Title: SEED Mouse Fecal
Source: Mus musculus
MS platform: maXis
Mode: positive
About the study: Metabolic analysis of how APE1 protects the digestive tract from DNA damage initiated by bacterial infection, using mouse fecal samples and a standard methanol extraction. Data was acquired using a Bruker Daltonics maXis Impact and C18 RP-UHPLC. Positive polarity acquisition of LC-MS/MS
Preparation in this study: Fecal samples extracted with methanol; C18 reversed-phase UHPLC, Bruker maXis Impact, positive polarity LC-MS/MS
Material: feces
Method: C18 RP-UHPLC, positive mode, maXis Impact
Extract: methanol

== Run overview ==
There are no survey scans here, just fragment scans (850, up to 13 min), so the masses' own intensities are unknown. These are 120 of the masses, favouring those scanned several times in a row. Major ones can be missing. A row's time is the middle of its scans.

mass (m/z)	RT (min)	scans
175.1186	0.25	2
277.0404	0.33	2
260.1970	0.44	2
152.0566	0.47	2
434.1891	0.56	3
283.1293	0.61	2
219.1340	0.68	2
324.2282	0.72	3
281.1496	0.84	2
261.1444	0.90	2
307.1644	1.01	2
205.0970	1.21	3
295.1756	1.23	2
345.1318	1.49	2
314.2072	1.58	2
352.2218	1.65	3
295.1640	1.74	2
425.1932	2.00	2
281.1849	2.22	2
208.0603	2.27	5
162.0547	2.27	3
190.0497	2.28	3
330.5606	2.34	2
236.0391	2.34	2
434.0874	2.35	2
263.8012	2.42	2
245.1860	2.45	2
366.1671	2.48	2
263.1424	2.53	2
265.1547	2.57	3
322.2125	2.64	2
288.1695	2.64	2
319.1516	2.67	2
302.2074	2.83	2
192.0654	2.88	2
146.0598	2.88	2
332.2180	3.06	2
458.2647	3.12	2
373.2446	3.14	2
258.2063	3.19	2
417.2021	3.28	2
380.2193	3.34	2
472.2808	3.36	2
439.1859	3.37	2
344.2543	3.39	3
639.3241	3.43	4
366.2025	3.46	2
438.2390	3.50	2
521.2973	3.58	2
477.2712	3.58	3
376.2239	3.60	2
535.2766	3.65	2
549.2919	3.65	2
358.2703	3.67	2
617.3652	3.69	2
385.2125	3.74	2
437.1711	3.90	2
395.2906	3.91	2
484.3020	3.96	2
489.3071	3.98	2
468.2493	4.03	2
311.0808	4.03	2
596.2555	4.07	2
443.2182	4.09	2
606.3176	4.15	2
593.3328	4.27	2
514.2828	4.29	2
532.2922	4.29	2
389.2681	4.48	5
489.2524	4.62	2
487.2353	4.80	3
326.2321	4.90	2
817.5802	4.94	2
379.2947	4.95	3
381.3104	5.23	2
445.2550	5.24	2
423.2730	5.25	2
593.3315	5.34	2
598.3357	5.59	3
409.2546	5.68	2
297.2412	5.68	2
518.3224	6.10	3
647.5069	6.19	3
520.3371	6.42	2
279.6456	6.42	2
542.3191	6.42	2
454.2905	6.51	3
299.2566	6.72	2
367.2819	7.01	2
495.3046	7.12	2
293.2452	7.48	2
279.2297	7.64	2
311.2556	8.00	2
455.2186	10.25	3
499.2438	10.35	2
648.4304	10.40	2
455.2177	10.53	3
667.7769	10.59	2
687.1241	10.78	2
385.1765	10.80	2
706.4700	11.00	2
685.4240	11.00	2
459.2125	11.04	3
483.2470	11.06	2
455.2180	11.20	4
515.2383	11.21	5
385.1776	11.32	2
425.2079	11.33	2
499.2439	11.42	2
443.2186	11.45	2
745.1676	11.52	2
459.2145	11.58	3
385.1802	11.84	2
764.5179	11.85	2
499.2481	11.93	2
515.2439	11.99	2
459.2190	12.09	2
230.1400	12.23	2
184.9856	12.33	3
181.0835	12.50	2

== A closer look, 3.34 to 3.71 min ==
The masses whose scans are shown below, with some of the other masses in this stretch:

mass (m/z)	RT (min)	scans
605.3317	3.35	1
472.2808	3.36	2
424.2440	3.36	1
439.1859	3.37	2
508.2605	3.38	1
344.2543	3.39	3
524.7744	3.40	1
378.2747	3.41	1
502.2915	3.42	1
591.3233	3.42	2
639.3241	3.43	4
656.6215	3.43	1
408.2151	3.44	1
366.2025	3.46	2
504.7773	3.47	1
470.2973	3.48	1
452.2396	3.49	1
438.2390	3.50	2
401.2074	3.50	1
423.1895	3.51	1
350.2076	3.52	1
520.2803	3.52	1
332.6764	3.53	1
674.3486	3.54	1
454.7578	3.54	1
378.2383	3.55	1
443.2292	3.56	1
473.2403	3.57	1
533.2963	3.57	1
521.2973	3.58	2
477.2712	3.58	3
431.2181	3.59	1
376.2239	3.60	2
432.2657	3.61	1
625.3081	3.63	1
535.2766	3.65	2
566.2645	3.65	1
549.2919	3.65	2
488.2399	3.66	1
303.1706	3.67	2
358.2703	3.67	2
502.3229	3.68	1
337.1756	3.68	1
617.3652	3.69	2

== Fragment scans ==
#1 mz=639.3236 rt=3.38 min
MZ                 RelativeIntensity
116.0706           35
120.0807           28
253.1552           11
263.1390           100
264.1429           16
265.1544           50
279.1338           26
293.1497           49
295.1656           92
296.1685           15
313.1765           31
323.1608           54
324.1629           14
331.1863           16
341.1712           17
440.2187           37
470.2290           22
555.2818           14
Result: Ion formula probably C30H47N4O11+. This scan alone may not settle the call.
Chance of each structure for C30H46N4O11 [M+H]+:
CC(C)CC(NC(=O)C(NCC(=O)C(O)C(O)C(O)CO)C(C)O)C(=O)NC(Cc1ccccc1)C(=O)N1CCCC1C(=O)O (in silico) (0.07)
CCC(C)C(NC(=O)C(NCC(=O)C(O)C(O)C(O)CO)C(C)O)C(=O)NC(Cc1ccccc1)C(=O)N1CCCC1C(=O)O (in silico) (0.04)
something else (0.89)
Peak assignments:
116.0706 C5H10NO2+
253.1552 C13H21N2O3+
263.1390 C14H19N2O3+
265.1544 C14H21N2O3+
279.1338 C14H19N2O4+
293.1497 C15H21N2O4+

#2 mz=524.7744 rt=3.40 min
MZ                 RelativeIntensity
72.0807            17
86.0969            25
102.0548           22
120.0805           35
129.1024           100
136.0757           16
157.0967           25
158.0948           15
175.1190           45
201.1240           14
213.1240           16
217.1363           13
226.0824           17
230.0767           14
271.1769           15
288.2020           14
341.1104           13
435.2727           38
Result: Fragments with one fitting formula: 102.0548 C4H8NO2+, 86.0969 C5H12N+, 72.0807 C4H10N+. Often a marker: 86.0969 (leucine or isoleucine immonium); isomers are possible.

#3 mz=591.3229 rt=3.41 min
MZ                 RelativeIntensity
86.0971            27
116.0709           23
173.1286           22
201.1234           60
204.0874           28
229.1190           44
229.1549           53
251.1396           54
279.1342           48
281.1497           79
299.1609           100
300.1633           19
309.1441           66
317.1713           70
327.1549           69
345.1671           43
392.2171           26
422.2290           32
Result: Ion C26H47N4O11+, likely [M+H]+ of C26H46N4O11; structure open.
Peak assignments:
86.0971 C5H12N+
116.0709 C5H10NO2+
173.1286 C8H17N2O2+
201.1234 C9H17N2O3+
204.0874 C8H14NO5+
229.1190 C10H17N2O4+
229.1549 C11H21N2O3+
251.1396 C13H19N2O3+
281.1497 C14H21N2O4+
309.1441 C15H21N2O5+
327.1549 C15H23N2O6+
345.1671 C15H25N2O7+

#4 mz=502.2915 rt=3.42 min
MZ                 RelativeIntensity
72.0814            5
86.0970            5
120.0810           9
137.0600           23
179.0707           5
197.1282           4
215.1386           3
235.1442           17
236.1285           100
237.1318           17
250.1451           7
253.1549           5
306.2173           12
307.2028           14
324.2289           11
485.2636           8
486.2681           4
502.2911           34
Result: Ion formula probably C27H40N3O6+.
Chance of each structure for C27H39N3O6 [M+H]+:
COc1cc(CCC(=O)NCCCN(CCCCN)C(=O)CCc2ccc(O)c(OC)c2)ccc1O (in silico) (0.09)
COc1cc(CCC(=O)NCCCCNCCCNC(=O)CCc2ccc(O)c(OC)c2)ccc1O (in silico) (0.04)
something else (0.87)
Peak assignments:
72.0814 C4H10N+
86.0970 C5H12N+
137.0600 C8H9O2+
179.0707 C10H11O3+
197.1282 C10H17N2O2+
235.1442 C13H19N2O2+
236.1285 C13H18NO3+
253.1549 C13H21N2O3+
306.2173 C17H28N3O2+ (C10H12O4 lost)
485.2636 C27H37N2O6+ (NH3 lost)
502.2911 precursor

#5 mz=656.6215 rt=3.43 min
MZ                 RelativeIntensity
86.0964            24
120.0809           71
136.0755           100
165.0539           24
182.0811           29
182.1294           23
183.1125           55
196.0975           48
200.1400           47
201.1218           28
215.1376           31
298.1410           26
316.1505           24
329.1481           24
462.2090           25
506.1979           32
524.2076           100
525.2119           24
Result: Fragments with one fitting formula: 86.0964 C5H12N+. Often a marker: 86.0964 (leucine or isoleucine immonium); isomers are possible.

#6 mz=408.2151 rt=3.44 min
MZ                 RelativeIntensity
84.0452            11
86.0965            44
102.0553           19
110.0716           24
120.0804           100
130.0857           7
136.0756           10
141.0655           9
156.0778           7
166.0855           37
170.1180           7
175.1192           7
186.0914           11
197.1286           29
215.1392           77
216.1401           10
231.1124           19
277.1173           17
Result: [M+H]+ of C20H29N3O6; a weak lead is Glu-Leu-Phe, CC(C)CC(NC(=O)C(N)CCC(=O)O)C(=O)NC(Cc1ccccc1)C(=O)O or something close to it. Likely class: Polypeptides.
Peak assignments:
84.0452 C4H6NO+
86.0965 C5H12N+
102.0553 C4H8NO2+
110.0716 C5H8N3+
130.0857 C6H12NO2+
136.0756 C8H10NO+
141.0655 C6H9N2O2+
166.0855 C9H12NO2+
170.1180 C9H16NO2+
186.0914 C12H12NO+
197.1286 C10H17N2O2+
215.1392 C10H19N2O3+ (C10H11NO3 lost)
231.1124 C13H15N2O2+ (C7H15NO4 lost)
277.1173 C14H17N2O4+ (C6H13NO2 lost)

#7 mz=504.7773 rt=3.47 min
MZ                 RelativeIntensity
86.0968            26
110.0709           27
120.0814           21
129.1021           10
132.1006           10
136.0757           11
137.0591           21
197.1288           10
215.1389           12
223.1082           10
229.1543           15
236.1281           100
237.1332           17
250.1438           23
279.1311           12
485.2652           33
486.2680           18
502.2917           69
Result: Fragments with one fitting formula: 86.0968 C5H12N+. Often a marker: 86.0968 (leucine or isoleucine immonium); isomers are possible.

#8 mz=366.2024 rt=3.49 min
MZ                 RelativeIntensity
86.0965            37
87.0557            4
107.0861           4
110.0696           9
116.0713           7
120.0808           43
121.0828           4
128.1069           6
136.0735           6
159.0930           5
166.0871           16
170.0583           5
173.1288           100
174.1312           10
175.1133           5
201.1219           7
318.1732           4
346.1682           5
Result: [M+H]+ of C18H27N3O5; a weak lead is Ser-Leu-Phe, CC(C)CC(NC(=O)C(N)CO)C(=O)NC(Cc1ccccc1)C(=O)O or something close to it. Likely class: Polypeptides.
Chance of each structure for C18H27N3O5 [M+H]+:
Ser-Leu-Phe, CC(C)CC(NC(=O)C(N)CO)C(=O)NC(Cc1ccccc1)C(=O)O (0.25)
Ser-Ile-Phe, CCC(C)C(NC(=O)C(N)CO)C(=O)NC(Cc1ccccc1)C(=O)O (0.07)
something else (0.68)
Peak assignments:
86.0965 C5H12N+
110.0696 C5H8N3+
116.0713 C5H10NO2+
128.1069 C7H14NO+
166.0871 C9H12NO2+
170.0583 C11H8NO+
173.1288 C8H17N2O2+ (C10H11NO3 lost)
201.1219 C9H17N2O3+ (C9H11NO2 lost)

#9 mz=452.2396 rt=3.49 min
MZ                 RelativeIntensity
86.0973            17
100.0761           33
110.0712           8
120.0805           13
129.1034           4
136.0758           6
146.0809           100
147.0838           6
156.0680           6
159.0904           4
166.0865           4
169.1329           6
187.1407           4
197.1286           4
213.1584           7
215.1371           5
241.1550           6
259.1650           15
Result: Ion C22H34N3O7+, likely [M+H]+ of C22H33N3O7; structure open. Likely class: Carboxylic acids and derivatives.
Peak assignments:
86.0973 C5H12N+
100.0761 C5H10NO+
110.0712 C5H8N3+
136.0758 C8H10NO+
146.0809 C6H12NO3+
159.0904 C10H11N2+
169.1329 C9H17N2O+
197.1286 C10H17N2O2+
213.1584 C11H21N2O2+
215.1371 C10H19N2O3+
241.1550 C12H21N2O3+
259.1650 C12H23N2O4+ (C10H11NO3 lost)

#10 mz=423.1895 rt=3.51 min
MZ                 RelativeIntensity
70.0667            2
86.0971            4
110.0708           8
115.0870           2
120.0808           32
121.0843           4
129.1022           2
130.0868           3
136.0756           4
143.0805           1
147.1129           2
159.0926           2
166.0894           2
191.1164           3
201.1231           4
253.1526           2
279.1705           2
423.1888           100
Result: Ion C22H28N2NaO5+, likely [M+Na]+ of C22H28N2O5; structure open. Another ion of the same compound would help confirm this.
Peak assignments:
86.0971 C5H12N+
115.0870 C5H11N2O+
129.1022 C6H13N2O+
130.0868 C6H12NO2+
136.0756 C8H10NO+
143.0805 C6H11N2O2+
159.0926 C10H11N2+
423.1888 precursor

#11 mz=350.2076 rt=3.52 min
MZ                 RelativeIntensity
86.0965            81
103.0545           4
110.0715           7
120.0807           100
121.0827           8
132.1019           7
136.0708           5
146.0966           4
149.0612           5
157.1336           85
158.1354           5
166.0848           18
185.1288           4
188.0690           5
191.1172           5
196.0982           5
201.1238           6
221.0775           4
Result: [M+H]+ of C18H27N3O4; a weak lead is Ala-Leu-Phe, CC(C)CC(NC(=O)C(C)N)C(=O)NC(Cc1ccccc1)C(=O)O or something close to it. Likely class: Polypeptides.
Chance of each structure for C18H27N3O4 [M+H]+:
Ala-Leu-Phe, CC(C)CC(NC(=O)C(C)N)C(=O)NC(Cc1ccccc1)C(=O)O (0.40)
Ala-Ile-Phe, CCC(C)C(NC(=O)C(C)N)C(=O)NC(Cc1ccccc1)C(=O)O (0.04)
Ala-Phe-Leu, CC(C)CC(NC(=O)C(Cc1ccccc1)NC(=O)C(C)N)C(=O)O (0.03)
something else (0.53)
Peak assignments:
86.0965 C5H12N+
103.0545 C8H7+
110.0715 C5H8N3+
132.1019 C6H14NO2+
136.0708 C3H10N3O3+
157.1336 C8H17N2O+ (C10H11NO3 lost)
166.0848 C9H12NO2+ (C9H16N2O2 lost)
185.1288 C9H17N2O2+ (C9H11NO2 lost)
188.0690 C11H10NO2+ (C7H18N2O2 lost)
191.1172 C11H15N2O+ (C7H13NO3 lost)
201.1238 C9H17N2O3+ (C9H11NO lost)

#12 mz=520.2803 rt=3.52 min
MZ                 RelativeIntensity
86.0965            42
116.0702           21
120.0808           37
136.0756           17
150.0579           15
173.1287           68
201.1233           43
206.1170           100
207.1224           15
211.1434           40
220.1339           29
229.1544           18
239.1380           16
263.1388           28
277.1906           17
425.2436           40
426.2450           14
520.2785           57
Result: Ion formula probably C26H39N4O7+. The selected precursor is its M+1 isotope peak.

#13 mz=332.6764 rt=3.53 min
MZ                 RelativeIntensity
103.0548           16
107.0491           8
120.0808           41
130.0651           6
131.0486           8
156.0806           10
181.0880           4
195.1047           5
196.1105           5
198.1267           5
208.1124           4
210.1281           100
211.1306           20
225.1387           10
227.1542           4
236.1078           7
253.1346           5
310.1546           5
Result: Fragments with one fitting formula: 130.0651 C9H8N+, 103.0548 C8H7+.

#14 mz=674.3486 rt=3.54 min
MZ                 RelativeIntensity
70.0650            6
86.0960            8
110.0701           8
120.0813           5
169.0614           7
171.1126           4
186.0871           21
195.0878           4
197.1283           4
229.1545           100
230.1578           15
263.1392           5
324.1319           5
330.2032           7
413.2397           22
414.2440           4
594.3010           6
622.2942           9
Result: Fragments with one fitting formula: 86.0960 C5H12N+, 70.0650 C4H8N+.

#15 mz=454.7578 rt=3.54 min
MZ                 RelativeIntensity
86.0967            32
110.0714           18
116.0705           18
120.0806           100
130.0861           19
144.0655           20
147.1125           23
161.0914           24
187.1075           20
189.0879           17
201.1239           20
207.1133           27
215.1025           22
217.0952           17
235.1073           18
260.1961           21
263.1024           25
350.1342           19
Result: Fragments with one fitting formula: 116.0705 C5H10NO2+, 86.0967 C5H12N+. Often a marker: 86.0967 (leucine or isoleucine immonium); isomers are possible.

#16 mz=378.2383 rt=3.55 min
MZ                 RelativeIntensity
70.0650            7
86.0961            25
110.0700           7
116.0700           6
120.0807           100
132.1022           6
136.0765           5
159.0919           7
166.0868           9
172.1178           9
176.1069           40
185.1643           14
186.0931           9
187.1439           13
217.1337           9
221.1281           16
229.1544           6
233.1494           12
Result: [M+H]+ of C20H31N3O4; a weak lead is Ile-Phe-Val, CCC(C)C(N)C(=O)NC(Cc1ccccc1)C(=O)NC(C(=O)O)C(C)C or something close to it.
Peak assignments:
70.0650 C4H8N+
86.0961 C5H12N+
110.0700 C5H8N3+
116.0700 C5H10NO2+
132.1022 C6H14NO2+
136.0765 C8H10NO+
159.0919 C10H11N2+
166.0868 C9H12NO2+
176.1069 C11H14NO+
185.1643 C10H21N2O+ (C10H11NO3 lost)
187.1439 C9H19N2O2+ (C11H13NO2 lost)
217.1337 C13H17N2O+ (C7H15NO3 lost)
221.1281 C12H17N2O2+ (C8H15NO2 lost)
229.1544 C11H21N2O3+ (C9H11NO lost)
233.1494 C10H21N2O4+ (C10H11N lost)

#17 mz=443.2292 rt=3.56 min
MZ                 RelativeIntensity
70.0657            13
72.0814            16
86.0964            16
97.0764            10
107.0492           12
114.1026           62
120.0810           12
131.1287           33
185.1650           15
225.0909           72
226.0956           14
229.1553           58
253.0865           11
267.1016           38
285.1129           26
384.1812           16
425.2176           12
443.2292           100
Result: Ion C23H31N4O5+, likely [M+H]+ of C23H30N4O5; structure open.
Peak assignments:
70.0657 C4H8N+
72.0814 C4H10N+
86.0964 C5H12N+
97.0764 C5H9N2+
107.0492 C7H7O+
114.1026 C5H12N3+
131.1287 C5H15N4+
185.1650 C10H21N2O+
225.0909 C15H13O2+
229.1553 C11H21N2O3+
253.0865 C16H13O3+ (C7H18N4O2 lost)
267.1016 C17H15O3+ (C6H16N4O2 lost)
285.1129 C17H17O4+ (C6H14N4O lost)
384.1812 C22H26NO5+ (CH5N3 lost)
425.2176 C23H29N4O4+ (H2O lost)
443.2292 precursor

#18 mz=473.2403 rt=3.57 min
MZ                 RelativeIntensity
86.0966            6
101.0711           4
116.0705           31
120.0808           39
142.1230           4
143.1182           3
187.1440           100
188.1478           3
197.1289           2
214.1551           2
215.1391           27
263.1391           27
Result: Ion formula probably C22H34N4NaO6+. Another ion of the same compound would help confirm this.
Peak assignments:
86.0966 C5H12N+
101.0711 C4H9N2O+
116.0705 C5H10NO2+
142.1230 C8H16NO+

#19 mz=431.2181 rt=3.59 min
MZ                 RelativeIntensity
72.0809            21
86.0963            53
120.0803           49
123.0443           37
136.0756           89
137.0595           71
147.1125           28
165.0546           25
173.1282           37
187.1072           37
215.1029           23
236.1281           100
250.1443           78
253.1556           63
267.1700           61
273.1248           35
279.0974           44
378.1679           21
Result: Ion C23H31N2O6+, likely [M+H]+ of C23H30N2O6; structure open. Likely class: Phenols. This scan alone may not settle the call.
Chance of each structure for C23H30N2O6 [M+H]+:
COc1cc(CCC(=O)NCCCCNC(=O)CCc2ccc(O)c(O)c2)ccc1O (in silico) (0.16)
something else (0.84)
Peak assignments:
72.0809 C4H10N+
86.0963 C5H12N+
123.0443 C7H7O2+
136.0756 C8H10NO+
137.0595 C8H9O2+
147.1125 C6H15N2O2+
165.0546 C9H9O3+
173.1282 C8H17N2O2+
187.1072 C8H15N2O3+
215.1029 C9H15N2O4+
236.1281 C13H18NO3+ (C10H13NO3 lost)
250.1443 C14H20NO3+ (C9H11NO3 lost)
267.1700 C14H23N2O3+ (C9H8O3 lost)
279.0974 C13H15N2O5+ (C10H16O lost)
378.1679 C23H24NO4+ (2 H2O + NH3 lost)

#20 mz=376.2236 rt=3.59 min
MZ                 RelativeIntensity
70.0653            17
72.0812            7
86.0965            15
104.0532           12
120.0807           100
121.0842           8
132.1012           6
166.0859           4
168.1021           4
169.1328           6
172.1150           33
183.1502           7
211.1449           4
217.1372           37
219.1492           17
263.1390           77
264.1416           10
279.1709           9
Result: Ranked ion formulas (unconfirmed): C17H34N3O4S+ 0.08. Fragments with one fitting formula: 86.0965 C5H12N+, 72.0812 C4H10N+, 70.0653 C4H8N+. Often a marker: 86.0965 (leucine or isoleucine immonium), 70.0653 (proline immonium); isomers are possible.

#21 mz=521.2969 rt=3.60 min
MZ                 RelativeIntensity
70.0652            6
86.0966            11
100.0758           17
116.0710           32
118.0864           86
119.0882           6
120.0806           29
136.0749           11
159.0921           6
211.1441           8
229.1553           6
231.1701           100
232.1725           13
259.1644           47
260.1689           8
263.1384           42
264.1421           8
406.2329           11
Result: Ion C26H41N4O7+, likely [M+H]+ of C26H40N4O7; structure open. Likely class: Carboxylic acids and derivatives. This scan alone may not settle the call.
Peak assignments:
70.0652 C4H8N+
86.0966 C5H12N+
100.0758 C5H10NO+
116.0710 C5H10NO2+
118.0864 C5H12NO2+
136.0749 C8H10NO+
159.0921 C10H11N2+
211.1441 C11H19N2O2+
229.1553 C11H21N2O3+
231.1701 C11H23N2O3+
259.1644 C12H23N2O4+
263.1384 C14H19N2O3+
406.2329 C21H32N3O5+ (C5H9NO2 lost)

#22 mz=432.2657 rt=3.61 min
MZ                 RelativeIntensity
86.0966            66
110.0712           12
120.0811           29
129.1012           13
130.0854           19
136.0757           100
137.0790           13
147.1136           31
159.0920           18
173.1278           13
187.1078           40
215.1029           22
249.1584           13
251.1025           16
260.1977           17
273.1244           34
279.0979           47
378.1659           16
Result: Fragments with one fitting formula: 86.0966 C5H12N+. Often a marker: 86.0966 (leucine or isoleucine immonium); isomers are possible.

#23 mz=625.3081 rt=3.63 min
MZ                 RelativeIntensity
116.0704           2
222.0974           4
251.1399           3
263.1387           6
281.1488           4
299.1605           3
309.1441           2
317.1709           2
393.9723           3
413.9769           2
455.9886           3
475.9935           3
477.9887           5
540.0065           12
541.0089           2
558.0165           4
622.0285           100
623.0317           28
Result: Ion formula probably C29H45N4O11+. This scan alone may not settle the call. Much of the strong signal is not assigned to this ion.

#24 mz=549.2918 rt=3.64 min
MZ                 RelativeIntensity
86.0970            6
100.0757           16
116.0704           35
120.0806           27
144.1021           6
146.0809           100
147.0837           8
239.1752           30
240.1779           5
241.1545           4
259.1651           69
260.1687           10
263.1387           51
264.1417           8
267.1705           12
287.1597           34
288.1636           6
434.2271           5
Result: Fragments with one fitting formula: 146.0809 C6H12NO3+, 116.0704 C5H10NO2+, 86.0970 C5H12N+.

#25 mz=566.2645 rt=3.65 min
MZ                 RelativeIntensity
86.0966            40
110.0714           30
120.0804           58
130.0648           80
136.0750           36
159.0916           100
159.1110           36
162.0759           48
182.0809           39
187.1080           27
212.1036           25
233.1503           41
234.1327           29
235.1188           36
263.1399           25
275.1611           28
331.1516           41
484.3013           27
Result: Fragments with one fitting formula: 130.0648 C9H8N+, 86.0966 C5H12N+. Often a marker: 130.0648 (indole methylene), 86.0966 (leucine or isoleucine immonium); isomers are possible.

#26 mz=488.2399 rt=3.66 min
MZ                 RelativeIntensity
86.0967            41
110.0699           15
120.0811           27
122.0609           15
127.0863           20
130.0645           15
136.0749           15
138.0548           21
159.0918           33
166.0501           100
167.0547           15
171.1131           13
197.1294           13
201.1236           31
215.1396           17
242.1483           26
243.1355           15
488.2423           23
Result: Fragments with one fitting formula: 86.0967 C5H12N+. Often a marker: 86.0967 (leucine or isoleucine immonium); isomers are possible.

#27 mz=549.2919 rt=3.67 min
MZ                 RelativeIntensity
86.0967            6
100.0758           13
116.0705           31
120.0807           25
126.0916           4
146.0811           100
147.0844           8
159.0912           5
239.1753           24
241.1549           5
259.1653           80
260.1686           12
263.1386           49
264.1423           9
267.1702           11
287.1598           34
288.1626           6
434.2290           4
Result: Fragments with one fitting formula: 116.0705 C5H10NO2+, 86.0967 C5H12N+.

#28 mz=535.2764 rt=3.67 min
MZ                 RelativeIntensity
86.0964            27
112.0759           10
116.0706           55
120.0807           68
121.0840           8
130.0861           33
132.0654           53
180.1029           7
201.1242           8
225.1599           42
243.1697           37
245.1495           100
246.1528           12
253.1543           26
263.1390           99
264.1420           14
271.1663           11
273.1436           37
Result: Ion C26H39N4O8+, likely [M+H]+ of C26H38N4O8; structure open. Likely class: Polypeptides. This scan alone may not settle the call.
Peak assignments:
86.0964 C5H12N+
112.0759 C6H10NO+
116.0706 C5H10NO2+
130.0861 C6H12NO2+
132.0654 C5H10NO3+
180.1029 C10H14NO2+
201.1242 C9H17N2O3+
225.1599 C12H21N2O2+
243.1697 C12H23N2O3+
245.1495 C11H21N2O4+
253.1543 C13H21N2O3+
263.1390 C14H19N2O3+
273.1436 C12H21N2O5+

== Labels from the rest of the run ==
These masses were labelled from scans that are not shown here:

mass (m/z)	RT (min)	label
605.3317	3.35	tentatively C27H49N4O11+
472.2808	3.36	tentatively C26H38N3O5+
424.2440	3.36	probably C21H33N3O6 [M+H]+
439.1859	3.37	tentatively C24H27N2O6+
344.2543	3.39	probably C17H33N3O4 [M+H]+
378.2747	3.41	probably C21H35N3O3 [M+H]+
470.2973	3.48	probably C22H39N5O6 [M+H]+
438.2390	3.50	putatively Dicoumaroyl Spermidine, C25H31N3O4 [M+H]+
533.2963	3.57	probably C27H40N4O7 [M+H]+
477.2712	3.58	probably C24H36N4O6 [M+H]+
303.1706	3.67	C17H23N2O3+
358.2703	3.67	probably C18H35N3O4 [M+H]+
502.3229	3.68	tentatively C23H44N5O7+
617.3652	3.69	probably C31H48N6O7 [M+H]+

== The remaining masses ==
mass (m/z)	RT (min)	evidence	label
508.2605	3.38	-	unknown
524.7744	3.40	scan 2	unknown
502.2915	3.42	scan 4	tentatively C27H40N3O6+
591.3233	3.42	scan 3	probably C26H46N4O11 [M+H]+
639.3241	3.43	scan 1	tentatively C30H47N4O11+
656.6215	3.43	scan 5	unknown
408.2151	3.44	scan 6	tentatively Glu-Leu-Phe or an isomer, C20H29N3O6 [M+H]+
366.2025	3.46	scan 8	tentatively Ser-Leu-Phe or an isomer, C18H27N3O5 [M+H]+
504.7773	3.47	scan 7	unknown
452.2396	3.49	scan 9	probably C22H33N3O7 [M+H]+
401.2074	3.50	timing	probably [M+H]+ of the molecule that gives 423.1895 (C22H28N2O5)
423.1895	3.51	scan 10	probably C22H28N2O5 [M+Na]+
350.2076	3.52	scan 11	tentatively Ala-Leu-Phe or an isomer, C18H27N3O4 [M+H]+
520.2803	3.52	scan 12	perhaps an isotope peak of C26H39N4O7+
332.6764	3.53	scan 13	unknown
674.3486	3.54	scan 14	unknown
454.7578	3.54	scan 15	unknown
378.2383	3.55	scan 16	tentatively Ile-Phe-Val or an isomer, C20H31N3O4 [M+H]+
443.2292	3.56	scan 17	probably C23H30N4O5 [M+H]+
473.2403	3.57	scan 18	tentatively C22H34N4NaO6+
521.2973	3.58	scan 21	probably C26H40N4O7 [M+H]+
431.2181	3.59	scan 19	probably C23H30N2O6 [M+H]+
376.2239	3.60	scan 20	unknown
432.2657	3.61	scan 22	unknown
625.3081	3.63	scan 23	tentatively C29H45N4O11+ (the spectrum may be mixed)
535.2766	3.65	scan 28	probably C26H38N4O8 [M+H]+
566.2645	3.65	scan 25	unknown
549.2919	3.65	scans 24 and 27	unknown
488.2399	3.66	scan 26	unknown
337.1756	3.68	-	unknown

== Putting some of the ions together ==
- At 3.51 min, 2 masses probably come from one molecule, C22H28N2O5: 423.1895 [M+Na]+ and 401.2074 [M+H]+.